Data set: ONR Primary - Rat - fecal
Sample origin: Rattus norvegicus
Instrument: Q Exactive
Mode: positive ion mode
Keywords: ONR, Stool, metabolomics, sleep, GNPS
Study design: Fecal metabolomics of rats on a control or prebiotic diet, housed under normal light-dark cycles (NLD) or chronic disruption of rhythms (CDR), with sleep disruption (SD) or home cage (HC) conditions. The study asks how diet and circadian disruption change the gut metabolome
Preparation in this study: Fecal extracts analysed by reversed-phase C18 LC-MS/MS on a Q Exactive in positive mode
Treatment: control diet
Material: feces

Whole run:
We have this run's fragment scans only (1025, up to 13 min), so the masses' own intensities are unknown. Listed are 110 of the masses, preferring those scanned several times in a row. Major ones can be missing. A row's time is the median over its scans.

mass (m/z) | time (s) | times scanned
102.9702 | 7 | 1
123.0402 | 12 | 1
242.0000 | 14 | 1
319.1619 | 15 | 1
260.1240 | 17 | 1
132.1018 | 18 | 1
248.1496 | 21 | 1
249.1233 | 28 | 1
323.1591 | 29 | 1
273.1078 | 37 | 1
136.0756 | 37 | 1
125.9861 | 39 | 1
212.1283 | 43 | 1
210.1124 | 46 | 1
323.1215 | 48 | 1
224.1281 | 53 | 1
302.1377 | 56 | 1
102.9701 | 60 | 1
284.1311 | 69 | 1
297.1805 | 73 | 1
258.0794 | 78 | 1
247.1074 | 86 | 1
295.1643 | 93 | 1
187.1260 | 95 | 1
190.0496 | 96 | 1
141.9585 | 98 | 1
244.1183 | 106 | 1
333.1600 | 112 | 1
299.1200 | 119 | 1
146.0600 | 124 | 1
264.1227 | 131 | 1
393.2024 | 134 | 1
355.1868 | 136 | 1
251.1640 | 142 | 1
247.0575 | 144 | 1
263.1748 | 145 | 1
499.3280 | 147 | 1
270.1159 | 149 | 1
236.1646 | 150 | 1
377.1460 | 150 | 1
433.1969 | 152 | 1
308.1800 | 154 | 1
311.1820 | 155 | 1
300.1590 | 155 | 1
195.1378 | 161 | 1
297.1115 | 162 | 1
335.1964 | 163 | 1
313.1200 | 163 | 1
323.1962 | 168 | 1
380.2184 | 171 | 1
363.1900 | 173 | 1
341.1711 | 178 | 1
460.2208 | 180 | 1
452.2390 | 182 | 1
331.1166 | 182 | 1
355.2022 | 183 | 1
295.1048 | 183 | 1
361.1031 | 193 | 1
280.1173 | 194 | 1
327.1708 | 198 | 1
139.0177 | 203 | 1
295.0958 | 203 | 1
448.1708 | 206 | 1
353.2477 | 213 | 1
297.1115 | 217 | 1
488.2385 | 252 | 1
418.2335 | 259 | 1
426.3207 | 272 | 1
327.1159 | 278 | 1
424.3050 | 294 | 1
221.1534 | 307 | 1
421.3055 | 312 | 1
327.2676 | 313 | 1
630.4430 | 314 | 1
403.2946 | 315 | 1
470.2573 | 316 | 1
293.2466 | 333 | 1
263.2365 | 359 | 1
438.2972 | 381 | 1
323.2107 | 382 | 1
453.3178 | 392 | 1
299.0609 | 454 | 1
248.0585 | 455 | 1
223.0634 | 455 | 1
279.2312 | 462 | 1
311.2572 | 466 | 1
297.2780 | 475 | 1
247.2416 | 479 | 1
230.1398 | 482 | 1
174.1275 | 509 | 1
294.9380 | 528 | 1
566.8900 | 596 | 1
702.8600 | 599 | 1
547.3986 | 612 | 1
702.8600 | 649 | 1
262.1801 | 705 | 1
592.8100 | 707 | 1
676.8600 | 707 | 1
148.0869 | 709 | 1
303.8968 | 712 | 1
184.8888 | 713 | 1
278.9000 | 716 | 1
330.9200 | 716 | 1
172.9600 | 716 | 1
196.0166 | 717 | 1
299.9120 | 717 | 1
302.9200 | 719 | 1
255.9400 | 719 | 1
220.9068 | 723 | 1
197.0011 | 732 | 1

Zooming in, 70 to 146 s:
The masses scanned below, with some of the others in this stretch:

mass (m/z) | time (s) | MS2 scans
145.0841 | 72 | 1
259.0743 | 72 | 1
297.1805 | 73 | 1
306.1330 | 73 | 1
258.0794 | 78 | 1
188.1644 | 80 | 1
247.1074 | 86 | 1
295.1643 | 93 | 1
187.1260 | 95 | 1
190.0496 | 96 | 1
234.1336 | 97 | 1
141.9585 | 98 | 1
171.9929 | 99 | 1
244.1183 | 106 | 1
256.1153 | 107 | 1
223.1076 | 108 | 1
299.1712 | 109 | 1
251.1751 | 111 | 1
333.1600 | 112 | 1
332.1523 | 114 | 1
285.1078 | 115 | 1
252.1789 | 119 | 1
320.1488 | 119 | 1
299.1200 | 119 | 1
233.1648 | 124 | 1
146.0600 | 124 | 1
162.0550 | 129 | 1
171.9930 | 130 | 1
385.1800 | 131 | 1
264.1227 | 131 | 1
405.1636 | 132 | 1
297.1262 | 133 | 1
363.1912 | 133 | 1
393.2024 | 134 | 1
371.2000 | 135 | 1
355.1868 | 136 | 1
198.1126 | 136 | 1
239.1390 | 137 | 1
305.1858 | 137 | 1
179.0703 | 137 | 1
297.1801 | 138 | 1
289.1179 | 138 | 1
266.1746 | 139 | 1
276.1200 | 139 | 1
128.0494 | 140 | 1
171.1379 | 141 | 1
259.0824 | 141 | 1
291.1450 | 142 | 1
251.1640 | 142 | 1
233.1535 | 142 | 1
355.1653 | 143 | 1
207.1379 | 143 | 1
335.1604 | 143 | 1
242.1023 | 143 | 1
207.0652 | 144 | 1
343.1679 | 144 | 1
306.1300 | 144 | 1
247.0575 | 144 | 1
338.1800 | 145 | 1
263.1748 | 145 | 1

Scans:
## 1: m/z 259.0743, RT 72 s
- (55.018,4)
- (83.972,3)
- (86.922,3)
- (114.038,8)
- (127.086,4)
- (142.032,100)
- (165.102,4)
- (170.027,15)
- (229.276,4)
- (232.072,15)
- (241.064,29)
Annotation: Assigned product ions: 241.064 C10H13N2O3S+, 142.032 C6H8NOS+. Likely formula C10H14N2O4S ([M+H]+, ion C10H15N2O4S+). (p = 0.95) Class: Carboxylic acids and derivatives.

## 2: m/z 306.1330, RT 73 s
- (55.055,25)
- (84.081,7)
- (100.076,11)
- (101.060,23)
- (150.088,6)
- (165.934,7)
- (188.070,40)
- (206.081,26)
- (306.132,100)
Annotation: Assigned ions: 206.081 C11H12NO3+, 188.070 C11H10NO2+, 55.055 C4H7+. Ion formula probably C16H20NO5+. (p = 0.70)

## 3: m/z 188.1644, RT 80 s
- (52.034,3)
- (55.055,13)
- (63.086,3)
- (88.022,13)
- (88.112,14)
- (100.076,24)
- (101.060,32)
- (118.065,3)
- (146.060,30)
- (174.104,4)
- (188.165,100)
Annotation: Fragments: 101.060 C5H9O2+, 100.076 C5H10NO+, 88.112 C5H14N+, 55.055 C4H7+. Likely formula C10H21NO2 ([M+H]+, ion C10H22NO2+). (p = 0.97)

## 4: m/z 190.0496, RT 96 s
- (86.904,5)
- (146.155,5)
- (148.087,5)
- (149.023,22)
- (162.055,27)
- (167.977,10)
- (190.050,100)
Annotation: Composition C10H8NO3+; not identified further. (p = 1.00)

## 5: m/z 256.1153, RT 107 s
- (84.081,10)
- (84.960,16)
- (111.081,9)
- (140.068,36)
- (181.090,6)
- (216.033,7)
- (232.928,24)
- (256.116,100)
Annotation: Likely formula C10H19NO5 ([M+Na]+, ion C10H19NNaO5+). (p = 0.90) Class: Carboxylic acids and derivatives. Another ion of the same compound would help confirm this.

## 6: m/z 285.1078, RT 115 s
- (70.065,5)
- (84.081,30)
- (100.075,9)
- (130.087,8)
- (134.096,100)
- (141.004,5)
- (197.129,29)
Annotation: Level 4: C12H16N2O6 | [M+H]+.

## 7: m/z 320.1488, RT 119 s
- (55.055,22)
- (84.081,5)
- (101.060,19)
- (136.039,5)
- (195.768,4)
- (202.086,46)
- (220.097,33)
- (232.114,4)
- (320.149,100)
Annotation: Ion formula probably C17H22NO5+. (p = 0.60)

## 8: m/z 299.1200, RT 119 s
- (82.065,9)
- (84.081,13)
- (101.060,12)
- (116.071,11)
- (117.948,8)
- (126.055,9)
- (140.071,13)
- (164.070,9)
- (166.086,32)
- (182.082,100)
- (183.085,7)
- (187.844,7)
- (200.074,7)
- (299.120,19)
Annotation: Low-mass fragments fit 140.071 C7H10NO2+, 116.071 C5H10NO2+, 101.060 C5H9O2+, 84.081 C5H10N+, 82.065 C5H8N+. No confident formula. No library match.

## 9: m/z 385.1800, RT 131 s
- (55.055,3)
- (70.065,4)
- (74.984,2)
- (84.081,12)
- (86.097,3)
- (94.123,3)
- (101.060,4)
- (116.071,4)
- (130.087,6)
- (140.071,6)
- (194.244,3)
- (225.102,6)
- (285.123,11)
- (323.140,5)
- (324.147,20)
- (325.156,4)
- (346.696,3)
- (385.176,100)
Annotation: Low-mass fragments fit 140.071 C7H10NO2+, 130.087 C6H12NO2+, 116.071 C5H10NO2+, 84.081 C5H10N+, 70.065 C4H8N+. Commonly read as 84.081 (lysine or pipecolate immonium), 70.065 (proline immonium), though other structures fit. No confident formula. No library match.

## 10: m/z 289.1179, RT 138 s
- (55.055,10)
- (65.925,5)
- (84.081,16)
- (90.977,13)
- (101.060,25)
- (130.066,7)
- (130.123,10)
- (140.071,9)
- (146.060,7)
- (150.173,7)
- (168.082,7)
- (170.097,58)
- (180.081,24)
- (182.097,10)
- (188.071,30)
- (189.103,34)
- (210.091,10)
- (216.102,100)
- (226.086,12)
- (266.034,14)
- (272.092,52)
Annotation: Composition C15H17N2O4+; not identified further. (p = 0.92)

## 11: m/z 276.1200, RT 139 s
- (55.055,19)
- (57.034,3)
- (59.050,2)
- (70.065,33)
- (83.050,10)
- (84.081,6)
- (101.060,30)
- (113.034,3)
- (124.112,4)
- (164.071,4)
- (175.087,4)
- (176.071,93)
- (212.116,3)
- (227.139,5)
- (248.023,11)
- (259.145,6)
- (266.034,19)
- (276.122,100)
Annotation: Likely formula C15H17NO4 ([M+H]+, ion C15H18NO4+). (p = 0.71)

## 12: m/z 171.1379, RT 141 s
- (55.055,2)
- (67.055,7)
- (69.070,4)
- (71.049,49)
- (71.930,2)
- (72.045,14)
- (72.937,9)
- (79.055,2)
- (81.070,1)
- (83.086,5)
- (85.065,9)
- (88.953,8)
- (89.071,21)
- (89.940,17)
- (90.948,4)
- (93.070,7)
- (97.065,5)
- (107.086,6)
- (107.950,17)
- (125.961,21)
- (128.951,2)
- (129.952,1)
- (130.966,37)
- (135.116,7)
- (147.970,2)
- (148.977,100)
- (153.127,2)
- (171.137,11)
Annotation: Fragment formulas: 135.116 C10H15+, 107.086 C8H11+, 93.070 C7H9+, 85.065 C5H9O+, 71.049 C4H7O+, 67.055 C5H7+. Composition C10H19O2+; not identified further. Much of the strong signal is not assigned to this ion.

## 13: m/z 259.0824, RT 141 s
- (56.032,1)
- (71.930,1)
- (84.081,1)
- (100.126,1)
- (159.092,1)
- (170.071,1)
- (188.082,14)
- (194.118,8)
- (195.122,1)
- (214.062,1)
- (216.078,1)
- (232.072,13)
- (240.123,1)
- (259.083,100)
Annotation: Precursor loses HCN to 232.072. Likely formula C12H10N4O3 ([M+H]+, ion C12H11N4O3+). (p = 0.91). Class: Pteridines and derivatives. This scan alone may not settle the call.
Possible structures for C12H10N4O3 [M+H]+ (probability):
  8-methoxy-7-methyl-1H-benzo[g]pteridine-2,4-dione, COc1cc2nc3[nH]c(=O)[nH]c(=O)c3nc2cc1C 0.09
  11-hydroxylumichrome, Cc1cc2nc3[nH]c(=O)[nH]c(=O)c3nc2cc1CO 0.06
  not listed 0.85

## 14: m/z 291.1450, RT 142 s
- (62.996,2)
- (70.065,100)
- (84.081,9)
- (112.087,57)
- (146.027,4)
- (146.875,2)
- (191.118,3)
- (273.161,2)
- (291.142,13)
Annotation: Ranked ion formulas (unconfirmed): C14H19N4O3+, score 0.86. The first would be C14H18N4O3 as [M+H]+. If C14H19N4O3+: assigned ions: 112.087 C5H10N3+, 84.081 C5H10N+, 70.065 C4H8N+. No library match.

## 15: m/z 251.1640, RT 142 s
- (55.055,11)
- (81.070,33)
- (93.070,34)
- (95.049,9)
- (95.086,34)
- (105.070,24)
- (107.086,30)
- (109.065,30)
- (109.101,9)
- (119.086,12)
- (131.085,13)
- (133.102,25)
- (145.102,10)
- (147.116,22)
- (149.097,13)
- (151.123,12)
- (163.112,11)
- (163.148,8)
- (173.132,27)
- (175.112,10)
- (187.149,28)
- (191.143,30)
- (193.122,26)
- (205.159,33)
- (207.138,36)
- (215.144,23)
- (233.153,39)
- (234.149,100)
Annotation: Precursor loses H2O to 233.153, CH2O2 to 205.159, C2H4O2 to 191.143, CH2O2 + H2O to 187.149. Low-mass fragments fit 109.065 C7H9O+, 107.086 C8H11+, 95.086 C7H11+, 93.070 C7H9+, 81.070 C6H9+. No confident formula. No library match.

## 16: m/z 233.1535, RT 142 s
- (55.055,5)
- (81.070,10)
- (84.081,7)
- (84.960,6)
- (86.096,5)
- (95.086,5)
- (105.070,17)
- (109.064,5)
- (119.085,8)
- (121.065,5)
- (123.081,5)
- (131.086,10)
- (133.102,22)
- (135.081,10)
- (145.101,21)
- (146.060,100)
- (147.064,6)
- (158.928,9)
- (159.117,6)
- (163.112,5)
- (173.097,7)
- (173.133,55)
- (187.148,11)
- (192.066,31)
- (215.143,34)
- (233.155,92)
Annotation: Precursor loses H2O to 215.143, CH2O2 to 187.148, C2H4O2 to 173.133. Composition C15H21O2+; not identified further. (p = 1.00)

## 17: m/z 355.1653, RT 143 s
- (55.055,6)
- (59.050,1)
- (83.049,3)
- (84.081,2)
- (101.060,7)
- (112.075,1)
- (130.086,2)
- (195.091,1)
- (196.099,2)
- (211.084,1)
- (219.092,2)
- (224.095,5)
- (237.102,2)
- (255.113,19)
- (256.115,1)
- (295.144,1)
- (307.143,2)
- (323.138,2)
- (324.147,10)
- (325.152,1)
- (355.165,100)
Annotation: Ion formula probably C20H23N2O4+. Another ion of the same compound would help confirm this. (p = 0.59)

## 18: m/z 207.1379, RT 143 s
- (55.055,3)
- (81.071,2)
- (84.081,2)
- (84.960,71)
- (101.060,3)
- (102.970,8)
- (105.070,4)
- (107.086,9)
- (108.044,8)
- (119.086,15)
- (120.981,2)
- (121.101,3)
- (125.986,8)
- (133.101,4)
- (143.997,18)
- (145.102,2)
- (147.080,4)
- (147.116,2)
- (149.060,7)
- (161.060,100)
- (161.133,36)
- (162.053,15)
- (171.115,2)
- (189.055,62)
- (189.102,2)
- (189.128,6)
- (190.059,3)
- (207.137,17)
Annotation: Precursor loses CH2O2 to 161.133. Assigned ions: 161.133 C12H17+, 119.086 C9H11+. Composition C13H19O2+; not identified further. Much of the strong signal is not assigned to this ion.

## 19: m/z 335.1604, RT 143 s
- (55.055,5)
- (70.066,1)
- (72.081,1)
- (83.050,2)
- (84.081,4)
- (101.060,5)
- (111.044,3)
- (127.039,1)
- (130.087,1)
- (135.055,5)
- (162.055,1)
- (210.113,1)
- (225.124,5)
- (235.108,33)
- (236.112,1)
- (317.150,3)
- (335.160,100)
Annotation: Precursor loses H2O to 317.150. Ranked ion formulas (unconfirmed): C17H23N2O5+, score 0.71. The first would be C17H22N2O5 as [M+H]+. If C17H23N2O5+: peaks explained: 235.108 C12H15N2O3+, 225.124 C11H17N2O3+, 135.055 C7H7N2O+, 55.055 C4H7+. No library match.

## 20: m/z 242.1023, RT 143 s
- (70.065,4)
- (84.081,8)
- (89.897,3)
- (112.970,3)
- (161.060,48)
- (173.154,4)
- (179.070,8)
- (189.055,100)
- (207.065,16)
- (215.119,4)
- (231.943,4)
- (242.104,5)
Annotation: Assigned product ions: 207.065 C11H11O4+, 189.055 C11H9O3+, 179.070 C10H11O3+, 161.060 C10H9O2+. Composition C11H16NO5+; not identified further. (p = 1.00)

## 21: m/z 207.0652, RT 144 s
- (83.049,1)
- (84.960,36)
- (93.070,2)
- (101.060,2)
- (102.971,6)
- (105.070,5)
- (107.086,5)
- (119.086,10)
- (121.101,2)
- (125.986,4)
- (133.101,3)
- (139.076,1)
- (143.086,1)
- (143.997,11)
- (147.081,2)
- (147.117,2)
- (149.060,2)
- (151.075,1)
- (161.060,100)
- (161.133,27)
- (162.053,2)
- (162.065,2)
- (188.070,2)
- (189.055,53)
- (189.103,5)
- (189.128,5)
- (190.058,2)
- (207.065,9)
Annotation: Precursor loses H2O to 189.055, CH2O2 to 161.060. Assigned product ions: 189.055 C11H9O3+, 161.060 C10H9O2+, 119.086 C9H11+. Likely formula C11H10O4 ([M+H]+, ion C11H11O4+). (p = 0.85)

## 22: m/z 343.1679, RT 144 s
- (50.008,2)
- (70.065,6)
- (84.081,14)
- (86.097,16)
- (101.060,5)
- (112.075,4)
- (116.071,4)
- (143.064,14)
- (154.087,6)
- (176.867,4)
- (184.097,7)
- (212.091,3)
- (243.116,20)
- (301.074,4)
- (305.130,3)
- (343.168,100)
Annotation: Ion formula probably C16H27N2O4S+. This scan alone may not settle the call. (p = 0.70)

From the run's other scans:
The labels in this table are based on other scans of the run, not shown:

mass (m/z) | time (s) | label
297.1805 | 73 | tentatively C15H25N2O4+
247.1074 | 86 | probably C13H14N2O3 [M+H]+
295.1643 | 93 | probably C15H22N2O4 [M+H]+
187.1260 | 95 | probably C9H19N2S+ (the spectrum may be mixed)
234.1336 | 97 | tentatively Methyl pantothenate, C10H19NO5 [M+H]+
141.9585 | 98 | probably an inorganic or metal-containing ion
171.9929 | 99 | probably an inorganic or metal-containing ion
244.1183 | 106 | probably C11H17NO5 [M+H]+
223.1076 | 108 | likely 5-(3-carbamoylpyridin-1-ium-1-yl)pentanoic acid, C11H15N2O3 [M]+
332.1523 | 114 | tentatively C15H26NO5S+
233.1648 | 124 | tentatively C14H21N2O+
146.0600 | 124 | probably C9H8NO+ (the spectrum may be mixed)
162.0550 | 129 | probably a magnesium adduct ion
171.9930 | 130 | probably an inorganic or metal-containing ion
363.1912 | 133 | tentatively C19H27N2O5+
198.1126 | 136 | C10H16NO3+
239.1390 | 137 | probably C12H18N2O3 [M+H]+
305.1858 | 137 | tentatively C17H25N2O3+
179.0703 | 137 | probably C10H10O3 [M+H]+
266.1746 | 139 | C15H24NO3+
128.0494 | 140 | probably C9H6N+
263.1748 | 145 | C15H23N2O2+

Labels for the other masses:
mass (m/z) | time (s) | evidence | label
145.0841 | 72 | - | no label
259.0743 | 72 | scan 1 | probably C10H14N2O4S [M+H]+
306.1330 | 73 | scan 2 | tentatively C16H20NO5+
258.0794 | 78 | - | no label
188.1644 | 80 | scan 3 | probably C10H21NO2 [M+H]+
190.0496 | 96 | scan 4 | C10H8NO3+
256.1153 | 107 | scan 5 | probably C10H19NO5 [M+Na]+
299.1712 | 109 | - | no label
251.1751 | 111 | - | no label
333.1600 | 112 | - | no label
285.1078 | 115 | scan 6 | probably C12H16N2O6 [M+H]+
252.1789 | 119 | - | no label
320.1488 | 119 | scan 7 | tentatively C17H22NO5+
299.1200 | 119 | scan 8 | no label
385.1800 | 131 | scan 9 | no label
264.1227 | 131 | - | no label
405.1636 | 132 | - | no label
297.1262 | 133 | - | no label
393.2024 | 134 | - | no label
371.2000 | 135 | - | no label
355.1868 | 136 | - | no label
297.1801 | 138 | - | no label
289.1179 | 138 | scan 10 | C15H17N2O4+
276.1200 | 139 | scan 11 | probably C15H17NO4 [M+H]+
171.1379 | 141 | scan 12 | probably C10H19O2+ (the spectrum may be mixed)
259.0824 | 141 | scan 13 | probably C12H10N4O3 [M+H]+
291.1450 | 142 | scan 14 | no label
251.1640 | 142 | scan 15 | no label
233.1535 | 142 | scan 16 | C15H21O2+
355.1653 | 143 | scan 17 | tentatively C20H23N2O4+
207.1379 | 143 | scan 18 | probably C13H19O2+ (the spectrum may be mixed)
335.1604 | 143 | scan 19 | no label
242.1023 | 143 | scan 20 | C11H16NO5+
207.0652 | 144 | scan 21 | probably C11H10O4 [M+H]+
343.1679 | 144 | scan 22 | tentatively C16H27N2O4S+
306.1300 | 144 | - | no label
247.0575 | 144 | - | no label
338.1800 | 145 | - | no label